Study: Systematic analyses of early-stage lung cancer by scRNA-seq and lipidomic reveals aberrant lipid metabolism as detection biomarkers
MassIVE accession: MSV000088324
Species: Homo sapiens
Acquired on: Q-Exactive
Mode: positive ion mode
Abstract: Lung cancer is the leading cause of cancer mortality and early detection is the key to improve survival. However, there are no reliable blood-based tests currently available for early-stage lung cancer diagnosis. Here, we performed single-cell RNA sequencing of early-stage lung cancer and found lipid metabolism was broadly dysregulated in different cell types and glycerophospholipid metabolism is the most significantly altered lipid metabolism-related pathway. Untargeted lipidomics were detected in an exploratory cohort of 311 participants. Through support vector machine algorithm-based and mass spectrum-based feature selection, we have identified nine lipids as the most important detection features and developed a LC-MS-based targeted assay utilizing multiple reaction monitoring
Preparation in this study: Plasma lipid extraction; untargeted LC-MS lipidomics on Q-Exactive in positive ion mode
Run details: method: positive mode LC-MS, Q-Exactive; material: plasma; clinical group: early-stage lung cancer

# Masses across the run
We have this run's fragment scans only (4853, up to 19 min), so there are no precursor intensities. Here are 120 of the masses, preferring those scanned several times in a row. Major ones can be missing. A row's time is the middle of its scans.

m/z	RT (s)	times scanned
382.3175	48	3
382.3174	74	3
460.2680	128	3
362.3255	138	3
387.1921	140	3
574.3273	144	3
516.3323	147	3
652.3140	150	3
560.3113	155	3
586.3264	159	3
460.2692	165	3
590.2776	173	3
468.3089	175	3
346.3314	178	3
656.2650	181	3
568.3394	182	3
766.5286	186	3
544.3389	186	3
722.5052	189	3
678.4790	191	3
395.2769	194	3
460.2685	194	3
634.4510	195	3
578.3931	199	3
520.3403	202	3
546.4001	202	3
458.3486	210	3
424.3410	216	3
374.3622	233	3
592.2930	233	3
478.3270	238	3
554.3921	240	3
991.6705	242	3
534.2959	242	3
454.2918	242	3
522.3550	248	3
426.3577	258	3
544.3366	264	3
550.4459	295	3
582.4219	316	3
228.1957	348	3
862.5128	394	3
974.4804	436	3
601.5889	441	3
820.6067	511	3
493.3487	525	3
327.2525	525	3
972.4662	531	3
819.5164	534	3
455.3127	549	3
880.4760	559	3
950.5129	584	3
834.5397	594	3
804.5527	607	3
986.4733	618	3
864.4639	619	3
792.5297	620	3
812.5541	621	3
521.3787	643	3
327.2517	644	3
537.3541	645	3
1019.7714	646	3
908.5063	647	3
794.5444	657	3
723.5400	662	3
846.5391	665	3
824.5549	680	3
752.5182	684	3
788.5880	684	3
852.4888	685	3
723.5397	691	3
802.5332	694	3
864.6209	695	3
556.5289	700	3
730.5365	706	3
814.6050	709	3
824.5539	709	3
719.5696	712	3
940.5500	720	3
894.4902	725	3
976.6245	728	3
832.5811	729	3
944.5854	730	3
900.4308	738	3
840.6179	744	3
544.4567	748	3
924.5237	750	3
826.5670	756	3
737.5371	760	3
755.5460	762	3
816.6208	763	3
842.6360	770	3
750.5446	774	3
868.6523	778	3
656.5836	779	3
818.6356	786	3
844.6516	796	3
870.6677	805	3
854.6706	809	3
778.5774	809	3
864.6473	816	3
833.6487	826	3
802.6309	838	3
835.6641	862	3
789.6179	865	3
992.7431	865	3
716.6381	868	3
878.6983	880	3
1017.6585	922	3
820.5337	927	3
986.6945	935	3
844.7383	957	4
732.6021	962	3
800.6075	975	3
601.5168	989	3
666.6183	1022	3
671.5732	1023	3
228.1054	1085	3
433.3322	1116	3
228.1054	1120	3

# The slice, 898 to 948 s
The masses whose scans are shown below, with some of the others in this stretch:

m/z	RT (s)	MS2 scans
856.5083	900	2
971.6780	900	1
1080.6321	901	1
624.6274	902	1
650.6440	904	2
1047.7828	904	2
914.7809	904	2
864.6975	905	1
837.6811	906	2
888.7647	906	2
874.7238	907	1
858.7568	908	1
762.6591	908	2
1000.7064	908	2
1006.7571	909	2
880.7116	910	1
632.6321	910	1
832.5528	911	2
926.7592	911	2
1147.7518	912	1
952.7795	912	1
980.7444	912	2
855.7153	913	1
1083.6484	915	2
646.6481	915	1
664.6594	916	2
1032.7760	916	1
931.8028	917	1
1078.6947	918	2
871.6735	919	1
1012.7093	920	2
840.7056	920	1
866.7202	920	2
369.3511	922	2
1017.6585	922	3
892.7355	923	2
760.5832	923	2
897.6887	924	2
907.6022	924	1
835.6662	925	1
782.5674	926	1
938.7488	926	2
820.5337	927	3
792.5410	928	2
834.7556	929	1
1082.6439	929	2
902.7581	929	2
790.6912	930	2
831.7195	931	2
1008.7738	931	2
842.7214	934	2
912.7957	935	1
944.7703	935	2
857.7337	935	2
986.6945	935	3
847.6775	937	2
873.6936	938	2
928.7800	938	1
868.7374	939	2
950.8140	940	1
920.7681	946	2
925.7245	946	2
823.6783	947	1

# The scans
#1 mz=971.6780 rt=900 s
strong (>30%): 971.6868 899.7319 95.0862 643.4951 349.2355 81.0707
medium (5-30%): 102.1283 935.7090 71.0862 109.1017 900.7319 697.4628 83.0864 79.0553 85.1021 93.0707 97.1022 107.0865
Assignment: Precursor loses HCl to 935.7090. Low-mass fragments fit 109.1017 C8H13+, 107.0865 C8H11+, 102.1283 C6H16N+, 97.1022 C7H13+, 95.0862 C7H11+, 93.0707 C7H9+, 85.1021 C6H13+, 83.0864 C6H11+, 81.0707 C6H9+, 79.0553 C6H7+, 71.0862 C5H11+.

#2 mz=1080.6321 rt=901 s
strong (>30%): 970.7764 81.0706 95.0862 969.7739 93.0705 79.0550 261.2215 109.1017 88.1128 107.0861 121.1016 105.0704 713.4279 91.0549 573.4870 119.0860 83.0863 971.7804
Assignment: Low-mass fragments fit 121.1016 C9H13+, 119.0860 C9H11+, 109.1017 C8H13+, 107.0861 C8H11+, 105.0704 C8H9+, 95.0862 C7H11+, 93.0705 C7H9+, 91.0549 C7H7+, 88.1128 C5H14N+, 83.0863 C6H11+, 81.0706 C6H9+, 79.0550 C6H7+.

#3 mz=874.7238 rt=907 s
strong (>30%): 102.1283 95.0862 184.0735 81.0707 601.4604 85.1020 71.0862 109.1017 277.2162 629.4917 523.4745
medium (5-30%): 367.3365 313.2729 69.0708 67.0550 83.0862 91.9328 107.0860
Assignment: Lipid: PC 42:0 (C50H100NO8P, [M+H]+). Only the total of carbons and double bonds is known.
Annotated peaks: 629.4917: C36H70O6P+; 601.4604: C34H66O6P+; 523.4745: C33H63O4+; 367.3365: C27H43+; 313.2729: C19H37O3+; 277.2162: C18H29O2+; 184.0735: C5H15NO4P+; 109.1017: C8H13+; 107.0860: C8H11+; 102.1283: C6H16N+; 95.0862: C7H11+; 85.1020: C6H13+; 83.0862: C6H11+; 81.0707: C6H9+; 71.0862: C5H11+; 69.0708: C5H9+; 67.0550: C5H7+

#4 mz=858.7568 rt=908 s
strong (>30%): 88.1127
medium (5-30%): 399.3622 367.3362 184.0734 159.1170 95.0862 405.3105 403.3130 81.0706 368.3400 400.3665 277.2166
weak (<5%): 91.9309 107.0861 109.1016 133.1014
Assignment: Ion formula C54H100NO6+; adduct and structure open.
Annotated peaks: 399.3622: C28H47O+; 367.3362: C27H43+; 277.2166: C18H29O2+; 159.1170: C12H15+; 133.1014: C10H13+; 109.1016: C8H13+; 107.0861: C8H11+; 95.0862: C7H11+; 81.0706: C6H9+

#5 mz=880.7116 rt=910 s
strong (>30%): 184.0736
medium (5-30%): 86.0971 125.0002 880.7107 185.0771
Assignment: Lipid: PC O-44:4 (C52H98NO7P, [M+H]+). Sum composition; the individual chains are not resolved.
Annotated peaks: 880.7107: precursor; 184.0736: C5H15NO4P+; 125.0002: C2H6O4P+; 86.0971: C5H12N+

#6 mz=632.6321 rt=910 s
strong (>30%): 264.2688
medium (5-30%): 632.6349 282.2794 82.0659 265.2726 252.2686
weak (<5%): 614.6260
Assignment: Ion formula C42H82NO2+; adduct and structure open. Class: Sphingolipids.
Annotated peaks: 632.6349: precursor; 614.6260: C42H80NO+ (H2O lost); 282.2794: C18H36NO+; 264.2688: C18H34N+; 252.2686: C17H34N+; 82.0659: C5H8N+

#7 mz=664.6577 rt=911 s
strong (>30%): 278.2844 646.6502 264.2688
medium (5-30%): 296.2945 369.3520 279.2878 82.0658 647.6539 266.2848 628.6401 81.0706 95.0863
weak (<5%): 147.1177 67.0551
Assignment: Level 3: Cer 43:1;O2 | C43H85NO3 | [M+H]+. Sum composition; the individual chains are not resolved.
Annotated peaks: 646.6502: C43H84NO2+ (H2O lost); 628.6401: C43H82NO+ (2 H2O lost); 296.2945: C19H38NO+; 278.2844: C19H36N+; 266.2848: C18H36N+; 264.2688: C18H34N+; 147.1177: C11H15+; 95.0863: C7H11+; 82.0658: C5H8N+; 81.0706: C6H9+; 67.0551: C5H7+

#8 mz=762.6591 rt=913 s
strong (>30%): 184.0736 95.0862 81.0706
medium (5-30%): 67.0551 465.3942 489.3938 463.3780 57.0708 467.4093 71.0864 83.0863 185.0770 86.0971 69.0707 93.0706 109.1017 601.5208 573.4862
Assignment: Formula only (level 4): ion C47H88NO6+; adduct uncertain.
Annotated peaks: 601.5208: C39H69O4+ (C8H19NO2 lost); 573.4862: C37H65O4+ (C10H23NO2 lost); 489.3938: C31H53O4+; 467.4093: C29H55O4+; 465.3942: C29H53O4+; 463.3780: C29H51O4+; 109.1017: C8H13+; 95.0862: C7H11+; 93.0706: C7H9+; 86.0971: C5H12N+; 83.0863: C6H11+; 81.0706: C6H9+; 71.0864: C5H11+; 69.0707: C5H9+; 67.0551: C5H7+; 57.0708: C4H9+

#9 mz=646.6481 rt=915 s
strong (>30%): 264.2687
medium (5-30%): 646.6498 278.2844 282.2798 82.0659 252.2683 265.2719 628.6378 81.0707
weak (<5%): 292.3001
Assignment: Elutes with scan 7, and the two masses fit one molecule, C43H85NO3, as [M+H]+ there and [M+H-H2O]+ here. The fragments point to ceramide: Cer 18:1;O2/25:0, C43H85NO3, [M+H-H2O]+.
Annotated peaks: 646.6498: precursor; 628.6378: C43H82NO+ (H2O lost); 292.3001: C20H38N+; 282.2798: C18H36NO+; 278.2844: C19H36N+; 264.2687: C18H34N+; 252.2683: C17H34N+; 82.0659: C5H8N+; 81.0707: C6H9+

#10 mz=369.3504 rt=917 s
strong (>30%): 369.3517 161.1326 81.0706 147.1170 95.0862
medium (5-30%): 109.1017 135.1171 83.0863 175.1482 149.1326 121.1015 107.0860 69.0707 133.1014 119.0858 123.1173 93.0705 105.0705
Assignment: Ion formula C27H45+; adduct and structure open. Class: Steroids and steroid derivatives.
Annotated peaks: 369.3517: precursor; 175.1482: C13H19+ (C14H26 lost); 161.1326: C12H17+; 149.1326: C11H17+; 147.1170: C11H15+; 135.1171: C10H15+; 133.1014: C10H13+; 123.1173: C9H15+; 121.1015: C9H13+; 119.0858: C9H11+; 109.1017: C8H13+; 107.0860: C8H11+; 105.0705: C8H9+; 95.0862: C7H11+; 93.0705: C7H9+; 83.0863: C6H11+; 81.0706: C6H9+; 69.0707: C5H9+

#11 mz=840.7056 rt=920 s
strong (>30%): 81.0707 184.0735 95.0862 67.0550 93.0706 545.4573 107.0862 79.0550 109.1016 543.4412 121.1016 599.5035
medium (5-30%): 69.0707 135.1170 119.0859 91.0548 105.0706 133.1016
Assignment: Formula only (level 4): ion C53H94NO6+; adduct uncertain.
Annotated peaks: 599.5035: C39H67O4+; 545.4573: C35H61O4+; 543.4412: C35H59O4+; 135.1170: C10H15+; 133.1016: C10H13+; 121.1016: C9H13+; 119.0859: C9H11+; 109.1016: C8H13+; 107.0862: C8H11+; 105.0706: C8H9+; 95.0862: C7H11+; 93.0706: C7H9+; 91.0548: C7H7+; 81.0707: C6H9+; 79.0550: C6H7+; 69.0707: C5H9+; 67.0550: C5H7+

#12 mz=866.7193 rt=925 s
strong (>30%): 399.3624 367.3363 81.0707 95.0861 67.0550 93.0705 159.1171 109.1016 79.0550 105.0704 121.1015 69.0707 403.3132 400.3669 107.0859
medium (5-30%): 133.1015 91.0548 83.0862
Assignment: Ion formula C55H96NO6+; adduct and structure open.
Annotated peaks: 399.3624: C28H47O+; 367.3363: C27H43+; 159.1171: C12H15+; 133.1015: C10H13+; 121.1015: C9H13+; 109.1016: C8H13+; 107.0859: C8H11+; 105.0704: C8H9+; 95.0861: C7H11+; 93.0705: C7H9+; 91.0548: C7H7+; 83.0862: C6H11+; 81.0707: C6H9+; 79.0550: C6H7+; 69.0707: C5H9+; 67.0550: C5H7+

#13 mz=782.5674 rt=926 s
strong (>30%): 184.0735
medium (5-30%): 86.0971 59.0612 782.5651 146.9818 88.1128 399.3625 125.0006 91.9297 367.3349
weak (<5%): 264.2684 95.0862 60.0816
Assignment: Ion formula C42H82NNaO8P+; adduct and structure open. This ion alone may not settle the call.
Annotated peaks: 782.5651: precursor; 146.9818: C2H5NaO4P+; 95.0862: C7H11+; 88.1128: C5H14N+; 86.0971: C5H12N+; 60.0816: C3H10N+

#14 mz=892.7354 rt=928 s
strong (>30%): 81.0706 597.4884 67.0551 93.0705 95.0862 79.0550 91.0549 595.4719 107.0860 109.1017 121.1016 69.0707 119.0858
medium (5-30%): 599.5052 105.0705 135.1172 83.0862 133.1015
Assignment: Lipid: TG 54:8 (C57H94O6, [M+NH4]+). Sum composition; the individual chains are not resolved.
Annotated peaks: 599.5052: C39H67O4+; 597.4884: C39H65O4+; 595.4719: C39H63O4+; 135.1172: C10H15+; 133.1015: C10H13+; 121.1016: C9H13+; 119.0858: C9H11+; 109.1017: C8H13+; 107.0860: C8H11+; 105.0705: C8H9+; 95.0862: C7H11+; 93.0705: C7H9+; 91.0549: C7H7+; 83.0862: C6H11+; 81.0706: C6H9+; 79.0550: C6H7+; 69.0707: C5H9+; 67.0551: C5H7+

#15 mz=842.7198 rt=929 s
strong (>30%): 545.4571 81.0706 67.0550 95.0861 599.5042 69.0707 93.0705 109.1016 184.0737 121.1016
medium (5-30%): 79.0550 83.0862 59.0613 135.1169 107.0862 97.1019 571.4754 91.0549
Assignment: triacylglycerol; TG 50:5; C53H92O6; [M+NH4]+. Only the total of carbons and double bonds is known.
Annotated peaks: 599.5042: C39H67O4+; 571.4754: C37H63O4+; 545.4571: C35H61O4+; 135.1169: C10H15+; 121.1016: C9H13+; 109.1016: C8H13+; 107.0862: C8H11+; 97.1019: C7H13+; 95.0861: C7H11+; 93.0705: C7H9+; 91.0549: C7H7+; 83.0862: C6H11+; 81.0706: C6H9+; 79.0550: C6H7+; 69.0707: C5H9+; 67.0550: C5H7+

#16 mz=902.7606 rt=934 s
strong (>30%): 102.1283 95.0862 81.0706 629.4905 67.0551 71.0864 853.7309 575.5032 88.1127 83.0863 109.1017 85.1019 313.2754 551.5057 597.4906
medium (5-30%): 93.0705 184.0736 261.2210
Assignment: Low-mass fragments fit 109.1017 C8H13+, 102.1283 C6H16N+, 95.0862 C7H11+, 93.0705 C7H9+, 88.1127 C5H14N+, 85.1019 C6H13+, 83.0863 C6H11+, 81.0706 C6H9+, 71.0864 C5H11+, 67.0551 C5H7+.

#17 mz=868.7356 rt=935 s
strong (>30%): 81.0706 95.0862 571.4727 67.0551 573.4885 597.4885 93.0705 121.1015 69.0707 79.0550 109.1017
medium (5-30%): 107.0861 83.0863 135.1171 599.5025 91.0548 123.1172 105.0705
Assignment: Lipid: TG 52:6 (C55H94O6, [M+NH4]+).
Annotated peaks: 599.5025: C39H67O4+; 597.4885: C39H65O4+; 573.4885: C37H65O4+; 571.4727: C37H63O4+; 135.1171: C10H15+; 123.1172: C9H15+; 121.1015: C9H13+; 109.1017: C8H13+; 107.0861: C8H11+; 105.0705: C8H9+; 95.0862: C7H11+; 93.0705: C7H9+; 91.0548: C7H7+; 83.0863: C6H11+; 81.0706: C6H9+; 79.0550: C6H7+; 69.0707: C5H9+; 67.0551: C5H7+

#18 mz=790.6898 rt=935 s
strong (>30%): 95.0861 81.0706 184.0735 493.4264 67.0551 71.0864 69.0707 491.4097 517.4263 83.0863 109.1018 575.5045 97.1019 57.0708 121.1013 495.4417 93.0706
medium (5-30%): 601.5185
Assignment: Formula only (level 4): ion C49H92NO6+; adduct uncertain.
Annotated peaks: 601.5185: C39H69O4+ (C10H23NO2 lost); 575.5045: C37H67O4+; 517.4263: C33H57O4+; 495.4417: C31H59O4+; 493.4264: C31H57O4+; 491.4097: C31H55O4+; 121.1013: C9H13+; 109.1018: C8H13+; 97.1019: C7H13+; 95.0861: C7H11+; 93.0706: C7H9+; 83.0863: C6H11+; 81.0706: C6H9+; 71.0864: C5H11+; 69.0707: C5H9+; 67.0551: C5H7+; 57.0708: C4H9+

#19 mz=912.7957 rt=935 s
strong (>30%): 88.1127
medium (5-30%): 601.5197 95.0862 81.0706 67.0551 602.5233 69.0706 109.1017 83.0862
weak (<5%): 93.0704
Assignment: Low-mass fragments fit 109.1017 C8H13+, 95.0862 C7H11+, 88.1127 C5H14N+, 83.0862 C6H11+, 81.0706 C6H9+, 69.0706 C5H9+, 67.0551 C5H7+.

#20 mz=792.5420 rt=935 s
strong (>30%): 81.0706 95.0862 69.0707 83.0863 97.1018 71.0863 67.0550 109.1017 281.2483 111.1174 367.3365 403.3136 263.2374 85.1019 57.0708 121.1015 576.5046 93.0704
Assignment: Low-mass fragments fit 121.1015 C9H13+, 111.1174 C8H15+, 109.1017 C8H13+, 97.1018 C7H13+, 95.0862 C7H11+, 93.0704 C7H9+, 85.1019 C6H13+, 83.0863 C6H11+, 81.0706 C6H9+, 71.0863 C5H11+, 69.0707 C5H9+, 67.0550 C5H7+, 57.0708 C4H9+.

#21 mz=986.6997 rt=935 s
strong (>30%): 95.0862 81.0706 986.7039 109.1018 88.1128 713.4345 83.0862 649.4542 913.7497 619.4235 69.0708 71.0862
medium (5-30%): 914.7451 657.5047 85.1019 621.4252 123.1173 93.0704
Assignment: Low-mass fragments fit 123.1173 C9H15+, 109.1018 C8H13+, 95.0862 C7H11+, 93.0704 C7H9+, 88.1128 C5H14N+, 85.1019 C6H13+, 83.0862 C6H11+, 81.0706 C6H9+, 71.0862 C5H11+, 69.0708 C5H9+.

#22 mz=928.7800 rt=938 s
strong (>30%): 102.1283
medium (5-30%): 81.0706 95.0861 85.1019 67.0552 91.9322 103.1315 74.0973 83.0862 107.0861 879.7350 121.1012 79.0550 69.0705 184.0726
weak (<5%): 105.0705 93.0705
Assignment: Low-mass fragments fit 107.0861 C8H11+, 102.1283 C6H16N+, 95.0861 C7H11+, 85.1019 C6H13+, 83.0862 C6H11+, 81.0706 C6H9+, 79.0550 C6H7+, 74.0973 C4H12N+, 69.0705 C5H9+, 67.0552 C5H7+.

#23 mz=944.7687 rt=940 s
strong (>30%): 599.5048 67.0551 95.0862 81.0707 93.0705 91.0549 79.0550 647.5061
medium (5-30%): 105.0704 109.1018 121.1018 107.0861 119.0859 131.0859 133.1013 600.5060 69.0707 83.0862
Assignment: triacylglycerol; TG 58:10; C61H98O6; [M+NH4]+.
Annotated peaks: 647.5061: C43H67O4+; 599.5048: C39H67O4+; 133.1013: C10H13+; 131.0859: C10H11+; 121.1018: C9H13+; 119.0859: C9H11+; 109.1018: C8H13+; 107.0861: C8H11+; 105.0704: C8H9+; 95.0862: C7H11+; 93.0705: C7H9+; 91.0549: C7H7+; 83.0862: C6H11+; 81.0707: C6H9+; 79.0550: C6H7+; 69.0707: C5H9+; 67.0551: C5H7+

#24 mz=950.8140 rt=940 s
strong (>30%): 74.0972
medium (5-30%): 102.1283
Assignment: Ion formula C61H108NO6+; adduct and structure open. Class: Glycerolipids.

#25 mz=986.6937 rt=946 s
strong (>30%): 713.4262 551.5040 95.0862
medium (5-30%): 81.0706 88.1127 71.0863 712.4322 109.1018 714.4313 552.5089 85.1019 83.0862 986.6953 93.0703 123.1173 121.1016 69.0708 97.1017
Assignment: Low-mass fragments fit 123.1173 C9H15+, 121.1016 C9H13+, 109.1018 C8H13+, 97.1017 C7H13+, 95.0862 C7H11+, 93.0703 C7H9+, 88.1127 C5H14N+, 85.1019 C6H13+, 83.0862 C6H11+, 81.0706 C6H9+, 71.0863 C5H11+, 69.0708 C5H9+.

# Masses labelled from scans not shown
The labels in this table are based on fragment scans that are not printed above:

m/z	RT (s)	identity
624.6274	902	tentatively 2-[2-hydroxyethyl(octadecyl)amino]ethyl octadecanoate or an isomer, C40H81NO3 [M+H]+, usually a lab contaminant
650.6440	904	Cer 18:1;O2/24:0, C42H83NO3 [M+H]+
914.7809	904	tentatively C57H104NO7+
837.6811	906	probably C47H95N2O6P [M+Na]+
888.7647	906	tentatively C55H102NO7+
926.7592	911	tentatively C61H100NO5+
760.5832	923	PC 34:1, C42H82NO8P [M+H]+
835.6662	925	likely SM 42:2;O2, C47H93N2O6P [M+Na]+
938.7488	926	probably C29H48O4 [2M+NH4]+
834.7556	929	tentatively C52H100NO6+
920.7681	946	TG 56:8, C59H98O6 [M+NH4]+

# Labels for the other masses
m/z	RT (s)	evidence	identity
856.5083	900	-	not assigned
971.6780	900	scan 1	not assigned
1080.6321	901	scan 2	not assigned
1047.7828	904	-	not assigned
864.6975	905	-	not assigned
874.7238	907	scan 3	PC 42:0, C50H100NO8P [M+H]+
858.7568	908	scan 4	C54H100NO6+
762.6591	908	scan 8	C47H88NO6+
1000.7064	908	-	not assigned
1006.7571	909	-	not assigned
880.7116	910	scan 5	PC O-44:4, C52H98NO7P [M+H]+
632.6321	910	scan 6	C42H82NO2+
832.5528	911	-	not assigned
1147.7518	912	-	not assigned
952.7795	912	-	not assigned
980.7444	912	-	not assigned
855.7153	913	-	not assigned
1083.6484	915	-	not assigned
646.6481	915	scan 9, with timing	probably [M+H-H2O]+ of the molecule that gives 664.6594 (Cer 43:1;O2)
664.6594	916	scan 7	Cer 43:1;O2, C43H85NO3 [M+H]+
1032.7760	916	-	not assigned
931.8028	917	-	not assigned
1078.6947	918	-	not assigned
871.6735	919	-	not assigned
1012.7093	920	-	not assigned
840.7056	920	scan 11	C53H94NO6+
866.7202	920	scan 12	C55H96NO6+
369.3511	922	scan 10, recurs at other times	C27H45+ (perhaps background, or a peak's tail)
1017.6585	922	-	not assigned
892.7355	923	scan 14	TG 54:8, C57H94O6 [M+NH4]+
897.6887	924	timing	probably [M+Na]+ of the molecule that gives 892.7355 (TG 54:8)
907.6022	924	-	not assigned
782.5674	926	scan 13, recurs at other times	probably C42H82NNaO8P+ (perhaps background, or a peak's tail)
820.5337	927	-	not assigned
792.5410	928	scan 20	not assigned
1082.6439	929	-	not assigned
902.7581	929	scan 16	not assigned
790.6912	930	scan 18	C49H92NO6+
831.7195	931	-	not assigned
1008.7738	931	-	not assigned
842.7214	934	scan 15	TG 50:5, C53H92O6 [M+NH4]+
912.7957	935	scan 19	not assigned
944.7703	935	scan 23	TG 58:10, C61H98O6 [M+NH4]+
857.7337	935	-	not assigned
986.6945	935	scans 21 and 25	not assigned
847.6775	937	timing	probably [M+Na]+ of the molecule that gives 842.7214 (TG 50:5)
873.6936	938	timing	probably [M+Na]+ of the molecule that gives 868.7374 (TG 52:6)
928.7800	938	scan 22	not assigned
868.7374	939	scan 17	TG 52:6, C55H94O6 [M+NH4]+
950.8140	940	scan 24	C61H108NO6+
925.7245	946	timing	probably [M+Na]+ of the molecule that gives 920.7681 (TG 56:8)
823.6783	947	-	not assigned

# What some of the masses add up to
- At 916 s, 2 masses probably come from one molecule, Cer 43:1;O2 (C43H85NO3): 664.6594 [M+H]+ and 646.6481 [M+H-H2O]+.
- At 923 s, 2 masses probably come from one molecule, TG 54:8 (C57H94O6): 892.7355 [M+NH4]+ and 897.6887 [M+Na]+.
- At 934 s, 2 masses probably come from one molecule, TG 50:5 (C53H92O6): 842.7214 [M+NH4]+ and 847.6775 [M+Na]+.
- At 939 s, 2 masses probably come from one molecule, TG 52:6 (C55H94O6): 868.7374 [M+NH4]+ and 873.6936 [M+Na]+.
- At 946 s, 2 masses probably come from one molecule, TG 56:8 (C59H98O6): 920.7681 [M+NH4]+ and 925.7245 [M+Na]+.